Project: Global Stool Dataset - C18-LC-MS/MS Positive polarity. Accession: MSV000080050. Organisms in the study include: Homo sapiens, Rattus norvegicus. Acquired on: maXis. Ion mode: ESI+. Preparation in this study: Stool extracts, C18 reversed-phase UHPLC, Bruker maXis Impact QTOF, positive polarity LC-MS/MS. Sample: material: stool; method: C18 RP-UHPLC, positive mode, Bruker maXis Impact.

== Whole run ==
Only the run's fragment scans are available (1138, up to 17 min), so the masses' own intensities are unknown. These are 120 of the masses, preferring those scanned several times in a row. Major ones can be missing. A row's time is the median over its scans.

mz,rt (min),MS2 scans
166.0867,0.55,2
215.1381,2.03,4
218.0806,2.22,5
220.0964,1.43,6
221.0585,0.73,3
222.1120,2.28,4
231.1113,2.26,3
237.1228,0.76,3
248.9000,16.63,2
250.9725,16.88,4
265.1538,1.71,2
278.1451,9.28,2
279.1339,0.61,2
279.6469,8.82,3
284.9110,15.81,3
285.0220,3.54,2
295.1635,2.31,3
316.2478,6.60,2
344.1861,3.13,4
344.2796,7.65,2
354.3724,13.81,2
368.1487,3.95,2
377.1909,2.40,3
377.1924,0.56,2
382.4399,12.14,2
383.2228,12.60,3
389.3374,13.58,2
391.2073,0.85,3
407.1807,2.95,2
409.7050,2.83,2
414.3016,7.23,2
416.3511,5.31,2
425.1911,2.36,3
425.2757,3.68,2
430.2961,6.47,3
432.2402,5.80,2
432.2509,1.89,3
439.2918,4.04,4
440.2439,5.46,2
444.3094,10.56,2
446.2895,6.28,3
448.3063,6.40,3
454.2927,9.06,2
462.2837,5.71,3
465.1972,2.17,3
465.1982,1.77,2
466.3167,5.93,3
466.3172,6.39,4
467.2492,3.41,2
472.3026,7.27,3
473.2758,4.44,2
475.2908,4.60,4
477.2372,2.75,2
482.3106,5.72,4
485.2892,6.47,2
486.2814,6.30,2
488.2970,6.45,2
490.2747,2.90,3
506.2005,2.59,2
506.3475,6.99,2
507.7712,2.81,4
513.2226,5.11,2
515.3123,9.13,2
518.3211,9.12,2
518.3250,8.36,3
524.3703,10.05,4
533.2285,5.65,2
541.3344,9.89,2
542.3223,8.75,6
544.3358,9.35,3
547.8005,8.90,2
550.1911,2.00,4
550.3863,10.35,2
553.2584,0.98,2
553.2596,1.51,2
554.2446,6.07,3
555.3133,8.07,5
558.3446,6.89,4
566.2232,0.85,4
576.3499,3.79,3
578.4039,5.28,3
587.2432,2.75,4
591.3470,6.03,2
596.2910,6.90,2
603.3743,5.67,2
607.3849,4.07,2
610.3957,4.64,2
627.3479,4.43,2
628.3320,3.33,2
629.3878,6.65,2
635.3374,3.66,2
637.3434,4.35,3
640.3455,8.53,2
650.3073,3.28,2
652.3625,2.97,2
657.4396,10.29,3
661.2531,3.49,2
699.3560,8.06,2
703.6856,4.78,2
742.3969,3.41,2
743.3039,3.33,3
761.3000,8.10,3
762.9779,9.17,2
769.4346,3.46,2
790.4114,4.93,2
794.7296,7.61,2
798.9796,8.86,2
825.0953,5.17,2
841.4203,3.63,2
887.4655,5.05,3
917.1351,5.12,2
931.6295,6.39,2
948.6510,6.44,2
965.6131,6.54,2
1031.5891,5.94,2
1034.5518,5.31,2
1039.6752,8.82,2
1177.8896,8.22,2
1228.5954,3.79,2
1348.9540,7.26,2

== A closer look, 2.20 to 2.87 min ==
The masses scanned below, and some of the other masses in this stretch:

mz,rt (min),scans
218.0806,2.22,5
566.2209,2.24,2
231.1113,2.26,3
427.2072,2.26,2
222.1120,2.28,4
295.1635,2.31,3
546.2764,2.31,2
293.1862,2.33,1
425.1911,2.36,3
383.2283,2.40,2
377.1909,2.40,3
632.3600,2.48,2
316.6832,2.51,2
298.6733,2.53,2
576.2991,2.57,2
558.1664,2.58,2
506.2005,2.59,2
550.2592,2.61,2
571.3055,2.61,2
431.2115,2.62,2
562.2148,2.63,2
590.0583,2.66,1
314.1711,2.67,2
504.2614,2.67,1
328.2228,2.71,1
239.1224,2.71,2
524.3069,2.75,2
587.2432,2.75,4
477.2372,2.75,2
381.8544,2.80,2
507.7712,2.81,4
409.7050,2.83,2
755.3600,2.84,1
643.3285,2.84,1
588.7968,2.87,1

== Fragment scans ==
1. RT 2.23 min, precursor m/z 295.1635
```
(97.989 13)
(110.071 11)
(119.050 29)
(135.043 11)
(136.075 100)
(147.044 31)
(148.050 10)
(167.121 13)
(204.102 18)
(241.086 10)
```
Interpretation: Ion C15H23N2O4+, likely [M+H]+ of C15H22N2O4; structure open. A better scan would help confirm this. (p = 0.80).
Assigned peaks:
- 119.050 C8H7O+ (loss of C7H16N2O3)
- 135.043 C8H7O2+ (loss of C7H16N2O2)
- 136.075 C8H10NO+ (loss of C7H13NO3)
- 147.044 C9H7O2+ (loss of C6H16N2O2)
- 204.102 C12H14NO2+ (loss of C3H9NO2)

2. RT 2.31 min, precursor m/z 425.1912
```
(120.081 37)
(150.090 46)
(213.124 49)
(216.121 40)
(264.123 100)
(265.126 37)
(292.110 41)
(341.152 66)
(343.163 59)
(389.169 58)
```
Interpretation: Ion C20H29N2O8+, likely [M+H]+ of C20H28N2O8; structure open. (p = 0.91). Likely class: Carboxylic acids and derivatives.
Assigned peaks:
- 120.081 C8H10N+
- 213.124 C10H17N2O3+
- 216.121 C10H18NO4+
- 264.123 C14H18NO4+ (loss of C6H11NO4)
- 292.110 C19H16O3+•
- 343.163 C19H23N2O4+
- 389.169 C20H25N2O6+ (loss of 2 H2O)
Structure candidates for C20H28N2O8 [M+H]+, most likely first:
- O=C(CNC(Cc1ccccc1)C(=O)N1CCCC1C(=O)O)C(O)C(O)C(O)CO (in silico): 0.09
- O=C(O)C1CCCN1C(=O)C(Cc1ccccc1)NCC1(O)OC(CO)C(O)C1O (in silico): 0.06
- none of these: 0.85

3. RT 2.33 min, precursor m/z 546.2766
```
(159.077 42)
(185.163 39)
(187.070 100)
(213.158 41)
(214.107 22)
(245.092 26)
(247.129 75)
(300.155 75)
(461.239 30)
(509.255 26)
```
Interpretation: Tentative composition C23H40N5O10+. (p = 0.53).
Assigned peaks:
- 159.077 C6H11N2O3+
- 187.070 C7H11N2O4+
- 245.092 C13H13N2O3+
- 247.129 C10H19N2O5+
- 300.155 C13H22N3O5+

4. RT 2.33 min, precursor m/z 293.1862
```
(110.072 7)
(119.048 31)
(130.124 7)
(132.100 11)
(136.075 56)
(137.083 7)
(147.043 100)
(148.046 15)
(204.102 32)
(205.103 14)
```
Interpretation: Ion C16H25N2O3+, likely [M+H]+ of C16H24N2O3; structure open. (p = 0.94).
Assigned peaks:
- 119.048 C8H7O+ (loss of C8H18N2O2)
- 136.075 C8H10NO+ (loss of C8H15NO2)
- 147.043 C9H7O2+ (loss of C7H18N2O)
- 204.102 C12H14NO2+ (loss of C4H11NO)

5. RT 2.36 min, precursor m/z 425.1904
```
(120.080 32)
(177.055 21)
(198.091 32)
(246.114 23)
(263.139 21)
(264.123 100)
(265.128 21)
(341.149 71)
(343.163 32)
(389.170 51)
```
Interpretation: Ion C20H29N2O8+, likely [M+H]+ of C20H28N2O8; structure open. (p = 0.92). Likely class: Carboxylic acids and derivatives.
Assigned peaks:
- 120.080 C8H10N+
- 177.055 C10H9O3+
- 198.091 C13H12NO+
- 246.114 C17H14N2+•
- 263.139 C14H19N2O3+ (loss of C6H10O5)
- 264.123 C14H18NO4+ (loss of C6H11NO4)
- 341.149 C19H21N2O4+
- 343.163 C19H23N2O4+
- 389.170 C20H25N2O6+ (loss of 2 H2O)
Structure candidates for C20H28N2O8 [M+H]+, most likely first:
- O=C(CNC(Cc1ccccc1)C(=O)N1CCCC1C(=O)O)C(O)C(O)C(O)CO (in silico): 0.09
- O=C(O)C1CCCN1C(=O)C(Cc1ccccc1)NCC1(O)OC(CO)C(O)C1O (in silico): 0.06
- none of these: 0.85

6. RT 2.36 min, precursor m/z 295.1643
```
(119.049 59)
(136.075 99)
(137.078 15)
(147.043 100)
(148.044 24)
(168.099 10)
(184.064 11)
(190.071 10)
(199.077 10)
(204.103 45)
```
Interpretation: Tentative composition C15H23N2O4+. (p = 0.57). Likely class: Carboxylic acids and derivatives.
Assigned peaks:
- 119.049 C8H7O+ (loss of C7H16N2O3)
- 136.075 C8H10NO+ (loss of C7H13NO3)
- 147.043 C9H7O2+ (loss of C6H16N2O2)
- 204.103 C12H14NO2+ (loss of C3H9NO2)

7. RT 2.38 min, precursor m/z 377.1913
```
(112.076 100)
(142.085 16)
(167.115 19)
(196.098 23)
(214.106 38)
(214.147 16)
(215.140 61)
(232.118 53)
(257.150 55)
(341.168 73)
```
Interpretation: Ion C16H29N2O8+, likely [M+H]+ of C16H28N2O8; structure open. (p = 0.91). Likely class: Carboxylic acids and derivatives. A better scan would help confirm this.
Assigned peaks:
- 112.076 C6H10NO+
- 142.085 C7H12NO2+
- 196.098 C13H12N2+•
- 214.106 C10H16NO4+ (loss of C6H13NO4)
- 214.147 C14H18N2+•
- 232.118 C10H18NO5+ (loss of C6H11NO3)
- 257.150 C12H21N2O4+ (loss of C4H8O4)
- 341.168 C16H25N2O6+ (loss of 2 H2O)
Structure candidates for C16H28N2O8 [M+H]+, most likely first:
- CC(C)C(NC(=O)C1CCCN1CC1(O)OC(CO)C(O)C1O)C(=O)O (in silico): 0.10
- CC(C)C(NC(=O)C1CCCN1CC(=O)C(O)C(O)C(O)CO)C(=O)O (in silico): 0.06
- none of these: 0.84

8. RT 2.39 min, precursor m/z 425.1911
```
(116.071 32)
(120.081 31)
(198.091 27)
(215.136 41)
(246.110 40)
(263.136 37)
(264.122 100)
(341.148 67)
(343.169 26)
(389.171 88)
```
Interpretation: Ion C20H29N2O8+, likely [M+H]+ of C20H28N2O8; structure open. (p = 0.95).
Assigned peaks:
- 116.071 C5H10NO2+
- 120.081 C8H10N+
- 198.091 C13H12NO+
- 264.122 C14H18NO4+ (loss of C6H11NO4)
- 341.148 C19H21N2O4+
- 389.171 C20H25N2O6+ (loss of 2 H2O)
Structure candidates for C20H28N2O8 [M+H]+, most likely first:
- O=C(CNC(Cc1ccccc1)C(=O)N1CCCC1C(=O)O)C(O)C(O)C(O)CO (in silico): 0.19
- O=C(O)C1CCCN1C(=O)C(Cc1ccccc1)NCC1(O)OC(CO)C(O)C1O (in silico): 0.04
- none of these: 0.77

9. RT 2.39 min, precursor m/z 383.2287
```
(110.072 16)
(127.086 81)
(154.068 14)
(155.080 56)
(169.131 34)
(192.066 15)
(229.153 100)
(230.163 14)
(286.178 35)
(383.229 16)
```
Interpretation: Ion C18H31N4O5+, likely [M+H]+ of C18H30N4O5; structure open. (p = 0.76).
Assigned peaks:
- 110.072 C5H8N3+
- 127.086 C6H11N2O+
- 155.080 C7H11N2O2+
- 192.066 C10H10NO3+ (loss of C8H21N3O2)
- 229.153 C11H21N2O3+ (loss of C7H10N2O2)
- 230.163 C14H20N3+ (loss of C4H11NO5)
- 383.229 precursor
Structure candidates for C18H30N4O5 [M+H]+, most likely first:
- CCC(C)C(NC(=O)C1CCCN1C(=O)CN)C(=O)N1CCCC1C(=O)O: 0.05
- CC(C)CC(NC(=O)C1CCCN1C(=O)C1CCCN1C(=O)CN)C(=O)O (in silico): 0.04
- CCC(C)C(NC(=O)C1CCCN1C(=O)C1CCCN1C(=O)CN)C(=O)O (in silico): 0.04
- none of these: 0.87

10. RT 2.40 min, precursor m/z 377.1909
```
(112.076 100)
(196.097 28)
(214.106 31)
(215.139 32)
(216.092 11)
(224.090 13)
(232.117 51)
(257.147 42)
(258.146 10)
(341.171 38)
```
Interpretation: Ion C16H29N2O8+, likely [M+H]+ of C16H28N2O8; structure open. (p = 0.92). Likely class: Carboxylic acids and derivatives.
Assigned peaks:
- 112.076 C6H10NO+
- 196.097 C10H14NO3+ (loss of C6H15NO5)
- 214.106 C10H16NO4+ (loss of C6H13NO4)
- 215.139 C10H19N2O3+ (loss of C6H10O5)
- 232.117 C10H18NO5+ (loss of C6H11NO3)
- 341.171 C16H25N2O6+ (loss of 2 H2O)
Structure candidates for C16H28N2O8 [M+H]+, most likely first:
- CC(C)C(NC(=O)C1CCCN1CC1(O)OC(CO)C(O)C1O)C(=O)O (in silico): 0.12
- CC(C)C(NC(=O)C1CCCN1CC(=O)C(O)C(O)C(O)CO)C(=O)O (in silico): 0.07
- none of these: 0.81

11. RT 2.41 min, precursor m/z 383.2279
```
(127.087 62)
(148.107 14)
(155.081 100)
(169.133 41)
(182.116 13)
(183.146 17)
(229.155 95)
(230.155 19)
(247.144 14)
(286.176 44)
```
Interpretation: Ion C18H31N4O5+, likely [M+H]+ of C18H30N4O5; structure open. (p = 0.98). Likely class: Polypeptides.
Assigned peaks:
- 127.087 C6H11N2O+
- 148.107 C5H14N3O2+
- 155.081 C7H11N2O2+
- 169.133 C9H17N2O+
- 229.155 C11H21N2O3+ (loss of C7H10N2O2)
- 230.155 C15H20NO+ (loss of C3H11N3O4)
- 247.144 C14H19N2O2+ (loss of C4H12N2O3)
- 286.176 C13H24N3O4+ (loss of C5H7NO)
Structure candidates for C18H30N4O5 [M+H]+, most likely first:
- CCC(C)C(NC(=O)C1CCCN1C(=O)CNC(=O)C1CCCN1)C(=O)O (in silico): 0.10
- CC(C)CC(NC(=O)C1CCCN1C(=O)CNC(=O)C1CCCN1)C(=O)O (in silico): 0.08
- none of these: 0.82

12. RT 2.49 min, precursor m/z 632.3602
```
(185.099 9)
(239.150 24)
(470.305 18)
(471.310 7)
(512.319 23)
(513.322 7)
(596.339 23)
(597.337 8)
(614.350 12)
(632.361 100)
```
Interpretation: Losses from the precursor: H2O to 614.350, 2 H2O to 596.339, C6H10O5 to 470.305.

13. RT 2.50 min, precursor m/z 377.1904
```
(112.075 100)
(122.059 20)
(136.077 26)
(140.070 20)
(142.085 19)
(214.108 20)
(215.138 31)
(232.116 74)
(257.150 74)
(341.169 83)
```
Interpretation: Ion C16H29N2O8+, likely [M+H]+ of C16H28N2O8; structure open. (p = 0.87). Likely class: Carboxylic acids and derivatives. A better scan would help confirm this.
Assigned peaks:
- 112.075 C6H10NO+
- 122.059 C7H8NO+
- 140.070 C7H10NO2+
- 142.085 C7H12NO2+
- 214.108 C10H16NO4+ (loss of C6H13NO4)
- 215.138 C10H19N2O3+ (loss of C6H10O5)
- 257.150 C12H21N2O4+ (loss of C4H8O4)
- 341.169 C16H25N2O6+ (loss of 2 H2O)
Structure candidates for C16H28N2O8 [M+H]+, most likely first:
- CC(C)C(NC(=O)C1CCCN1CC1(O)OC(CO)C(O)C1O)C(=O)O (in silico): 0.09
- CC(C)C(NC(=O)C1CCCN1CC(=O)C(O)C(O)C(O)CO)C(=O)O (in silico): 0.05
- none of these: 0.86

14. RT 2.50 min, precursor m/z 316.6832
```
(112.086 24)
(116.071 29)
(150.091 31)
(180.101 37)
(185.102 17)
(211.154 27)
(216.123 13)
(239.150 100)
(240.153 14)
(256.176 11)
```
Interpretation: Low-mass fragments fit 116.071 C5H10NO2+, 112.086 C5H10N3+.

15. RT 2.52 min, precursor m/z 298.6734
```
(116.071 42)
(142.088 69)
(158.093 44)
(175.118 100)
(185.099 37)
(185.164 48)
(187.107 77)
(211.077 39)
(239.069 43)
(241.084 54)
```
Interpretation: Unassigned.

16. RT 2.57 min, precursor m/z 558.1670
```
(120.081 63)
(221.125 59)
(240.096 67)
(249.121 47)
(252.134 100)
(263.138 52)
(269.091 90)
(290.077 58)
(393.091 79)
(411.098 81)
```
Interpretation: Low-mass fragments fit 120.081 C8H10N+. Commonly read as 120.081 (phenylalanine immonium), though other structures fit.

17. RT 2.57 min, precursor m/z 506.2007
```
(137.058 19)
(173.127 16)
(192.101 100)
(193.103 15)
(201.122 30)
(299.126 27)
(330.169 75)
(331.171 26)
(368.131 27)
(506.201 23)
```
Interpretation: Ion C25H32NO10+, likely [M+H]+ of C25H31NO10; structure open. (p = 0.97). Likely class: Isoquinolines and derivatives.
Assigned peaks:
- 137.058 C8H9O2+
- 192.101 C11H14NO2+
- 299.126 C18H19O4+
- 330.169 C19H24NO4+ (loss of C6H8O6)
- 368.131 C17H22NO8+ (loss of C8H10O2)
- 506.201 precursor

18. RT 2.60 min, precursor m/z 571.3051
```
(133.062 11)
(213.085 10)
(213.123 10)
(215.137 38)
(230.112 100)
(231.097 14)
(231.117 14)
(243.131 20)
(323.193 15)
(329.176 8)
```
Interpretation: Ion C25H43N6O9+, likely [M+H]+ of C25H42N6O9; structure open. (p = 0.93). Likely class: Polypeptides.
Assigned peaks:
- 213.123 C10H17N2O3+
- 230.112 C9H16N3O4+
- 243.131 C6H19N4O6+
- 323.193 C12H27N4O6+
Structure candidates for C25H42N6O9 [M+H]+, most likely first:
- CCC(C)C(NC(=O)C(N)CCC(=O)O)C(=O)NC(C(=O)N1CCCC1C(=O)NC(CC(N)=O)C(=O)O)C(C)C: 0.49
- none of these: 0.51

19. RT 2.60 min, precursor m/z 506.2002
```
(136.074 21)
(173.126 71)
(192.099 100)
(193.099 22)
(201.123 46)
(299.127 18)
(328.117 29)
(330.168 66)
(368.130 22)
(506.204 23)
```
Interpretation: Ion C25H32NO10+, likely [M+H]+ of C25H31NO10; structure open. A better scan would help confirm this. (p = 0.91).
Assigned peaks:
- 299.127 C18H19O4+
- 328.117 C18H18NO5+ (loss of C7H14O5)
- 330.168 C19H24NO4+ (loss of C6H8O6)
- 506.204 precursor

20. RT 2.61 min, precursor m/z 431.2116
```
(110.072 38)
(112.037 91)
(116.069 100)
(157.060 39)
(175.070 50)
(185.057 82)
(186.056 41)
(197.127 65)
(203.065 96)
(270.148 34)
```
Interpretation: Low-mass fragments fit 157.060 C6H9N2O3+, 116.069 C5H10NO2+.

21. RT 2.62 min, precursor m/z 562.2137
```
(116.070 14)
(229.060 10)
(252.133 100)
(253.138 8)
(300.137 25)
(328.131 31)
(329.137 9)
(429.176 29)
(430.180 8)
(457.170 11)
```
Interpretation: Low-mass fragments fit 116.070 C5H10NO2+.

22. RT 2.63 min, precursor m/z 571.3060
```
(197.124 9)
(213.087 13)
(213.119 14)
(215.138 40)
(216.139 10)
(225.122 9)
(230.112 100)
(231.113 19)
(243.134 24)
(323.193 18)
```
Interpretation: Ion C25H43N6O9+, likely [M+H]+ of C25H42N6O9; structure open. (p = 0.94). Likely class: Polypeptides.
Assigned peaks:
- 197.124 C5H17N4O4+
- 213.119 C5H17N4O5+
- 215.138 C10H19N2O3+
- 225.122 C11H17N2O3+
- 230.112 C9H16N3O4+
Structure candidates for C25H42N6O9 [M+H]+, most likely first:
- CCC(C)C(NC(=O)C(N)CCC(=O)O)C(=O)NC(C(=O)N1CCCC1C(=O)NC(CC(N)=O)C(=O)O)C(C)C: 0.49
- none of these: 0.51

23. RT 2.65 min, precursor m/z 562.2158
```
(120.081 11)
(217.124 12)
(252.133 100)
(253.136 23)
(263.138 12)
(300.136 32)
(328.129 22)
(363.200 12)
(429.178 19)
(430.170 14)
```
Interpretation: Losses from the precursor: C5H8O4 to 430.170. Low-mass fragments fit 120.081 C8H10N+.

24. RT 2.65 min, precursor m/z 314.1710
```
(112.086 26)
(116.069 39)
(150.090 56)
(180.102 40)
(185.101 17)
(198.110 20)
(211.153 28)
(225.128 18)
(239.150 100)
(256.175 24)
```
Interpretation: Low-mass fragments fit 116.069 C5H10NO2+.

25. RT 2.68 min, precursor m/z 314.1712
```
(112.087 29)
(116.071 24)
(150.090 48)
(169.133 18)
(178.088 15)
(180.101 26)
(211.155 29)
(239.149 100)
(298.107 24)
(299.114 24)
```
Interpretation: Low-mass fragments fit 116.071 C5H10NO2+. Formula candidates: C14H24N3O5+ 0.19.

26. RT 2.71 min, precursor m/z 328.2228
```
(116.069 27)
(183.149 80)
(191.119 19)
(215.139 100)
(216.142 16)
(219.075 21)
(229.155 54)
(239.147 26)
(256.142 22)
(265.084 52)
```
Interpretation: Tentative composition C16H30N3O4+.

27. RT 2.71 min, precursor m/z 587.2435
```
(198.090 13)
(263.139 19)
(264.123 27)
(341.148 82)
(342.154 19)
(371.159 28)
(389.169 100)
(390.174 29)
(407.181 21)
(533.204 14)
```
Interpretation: Losses from the precursor: C6H12O6 to 407.181, C12H20O10 to 263.139.

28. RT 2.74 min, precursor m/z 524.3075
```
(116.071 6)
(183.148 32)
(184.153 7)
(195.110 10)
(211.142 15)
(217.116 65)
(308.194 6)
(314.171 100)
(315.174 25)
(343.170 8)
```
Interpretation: Ion C25H42N5O7+, likely [M+H]+ of C25H41N5O7; structure open. (p = 0.93). Likely class: Polypeptides.
Assigned peaks:
- 116.071 C5H10NO2+
- 314.171 C14H24N3O5+
Structure candidates for C25H41N5O7 [M+H]+, most likely first:
- CCC(C)C(NC(=O)C1CCCN1)C(=O)N1CCCC1C(=O)N1CCCC1C(=O)NC(C(=O)O)C(C)O (in silico): 0.16
- CC(C)CC(NC(=O)C1CCCN1)C(=O)N1CCCC1C(=O)N1CCCC1C(=O)NC(C(=O)O)C(C)O (in silico): 0.08
- none of these: 0.76

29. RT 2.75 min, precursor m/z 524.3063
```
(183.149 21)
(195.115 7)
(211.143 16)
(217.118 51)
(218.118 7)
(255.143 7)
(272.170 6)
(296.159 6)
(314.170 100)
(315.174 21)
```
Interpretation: Ion C25H42N5O7+, likely [M+H]+ of C25H41N5O7; structure open. (p = 0.94). Likely class: Polypeptides.
Assigned peaks:
- 183.149 C10H19N2O+
- 195.115 C15H15+
- 211.143 C11H19N2O2+
- 217.118 C9H17N2O4+
- 218.118 C13H16NO2+
- 255.143 C10H23O7+
- 272.170 C11H22N5O3+
- 296.159 C14H22N3O4+
- 314.170 C14H24N3O5+
Structure candidates for C25H41N5O7 [M+H]+, most likely first:
- CCC(C)C(NC(=O)C1CCCN1)C(=O)N1CCCC1C(=O)N1CCCC1C(=O)NC(C(=O)O)C(C)O (in silico): 0.16
- CC(C)CC(NC(=O)C1CCCN1)C(=O)N1CCCC1C(=O)N1CCCC1C(=O)NC(C(=O)O)C(C)O (in silico): 0.08
- none of these: 0.76

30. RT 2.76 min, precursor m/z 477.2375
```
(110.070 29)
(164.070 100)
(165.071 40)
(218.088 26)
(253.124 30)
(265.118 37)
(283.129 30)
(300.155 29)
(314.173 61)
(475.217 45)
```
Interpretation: No annotation.

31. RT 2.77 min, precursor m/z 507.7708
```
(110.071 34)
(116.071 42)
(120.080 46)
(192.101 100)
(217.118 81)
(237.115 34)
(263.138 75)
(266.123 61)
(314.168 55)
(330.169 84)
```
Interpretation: Low-mass fragments fit 120.080 C8H10N+, 116.071 C5H10NO2+. Commonly read as 120.080 (phenylalanine immonium), though other structures fit.

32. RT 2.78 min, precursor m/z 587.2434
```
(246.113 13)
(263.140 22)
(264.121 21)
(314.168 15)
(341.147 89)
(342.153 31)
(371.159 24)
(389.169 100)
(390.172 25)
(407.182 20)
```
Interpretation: Losses from the precursor: C6H12O6 to 407.182, C12H20O10 to 263.140.

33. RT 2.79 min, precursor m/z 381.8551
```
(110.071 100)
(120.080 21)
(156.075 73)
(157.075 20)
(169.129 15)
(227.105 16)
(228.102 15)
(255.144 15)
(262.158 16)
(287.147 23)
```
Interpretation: Low-mass fragments fit 157.075 C10H9N2+, 120.080 C8H10N+. Commonly read as 120.080 (phenylalanine immonium), though other structures fit.

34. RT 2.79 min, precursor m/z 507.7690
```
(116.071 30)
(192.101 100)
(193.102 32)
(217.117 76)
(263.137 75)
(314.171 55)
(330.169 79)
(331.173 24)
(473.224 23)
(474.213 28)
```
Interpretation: Low-mass fragments fit 116.071 C5H10NO2+.

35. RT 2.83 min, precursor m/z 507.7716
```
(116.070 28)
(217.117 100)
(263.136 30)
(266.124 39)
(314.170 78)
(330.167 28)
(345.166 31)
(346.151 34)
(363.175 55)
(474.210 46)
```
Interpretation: Low-mass fragments fit 116.070 C5H10NO2+.

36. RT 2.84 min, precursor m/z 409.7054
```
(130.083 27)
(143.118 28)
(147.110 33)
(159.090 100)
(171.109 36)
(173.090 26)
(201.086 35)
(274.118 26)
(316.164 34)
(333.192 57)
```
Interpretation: Low-mass fragments fit 143.118 C7H15N2O+.

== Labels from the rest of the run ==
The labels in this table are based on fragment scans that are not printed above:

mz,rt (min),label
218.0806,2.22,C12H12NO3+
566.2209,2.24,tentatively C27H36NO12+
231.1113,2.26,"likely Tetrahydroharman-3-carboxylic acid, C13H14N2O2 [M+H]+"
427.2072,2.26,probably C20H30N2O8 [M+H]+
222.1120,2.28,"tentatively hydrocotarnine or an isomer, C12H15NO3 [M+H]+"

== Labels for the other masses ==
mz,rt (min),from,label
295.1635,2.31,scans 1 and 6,probably C15H22N2O4 [M+H]+
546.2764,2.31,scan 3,tentatively C23H40N5O10+
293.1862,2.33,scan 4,probably C16H24N2O3 [M+H]+
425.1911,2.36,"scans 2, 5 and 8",probably C20H28N2O8 [M+H]+
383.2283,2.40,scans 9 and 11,probably C18H30N4O5 [M+H]+
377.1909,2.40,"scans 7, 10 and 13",probably C16H28N2O8 [M+H]+
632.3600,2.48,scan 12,unlabelled
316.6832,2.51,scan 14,unlabelled
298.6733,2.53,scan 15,unlabelled
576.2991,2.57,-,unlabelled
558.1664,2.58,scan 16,unlabelled
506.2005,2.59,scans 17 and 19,probably C25H31NO10 [M+H]+
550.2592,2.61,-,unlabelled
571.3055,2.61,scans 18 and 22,probably C25H42N6O9 [M+H]+
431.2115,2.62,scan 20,unlabelled
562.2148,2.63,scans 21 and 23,unlabelled
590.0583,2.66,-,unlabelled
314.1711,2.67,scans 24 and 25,unlabelled
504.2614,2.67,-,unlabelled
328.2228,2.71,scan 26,tentatively C16H30N3O4+
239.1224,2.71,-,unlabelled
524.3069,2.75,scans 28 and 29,probably C25H41N5O7 [M+H]+
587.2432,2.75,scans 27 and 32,unlabelled
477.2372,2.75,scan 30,unlabelled
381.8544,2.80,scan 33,unlabelled
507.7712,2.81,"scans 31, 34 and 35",unlabelled
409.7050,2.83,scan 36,unlabelled
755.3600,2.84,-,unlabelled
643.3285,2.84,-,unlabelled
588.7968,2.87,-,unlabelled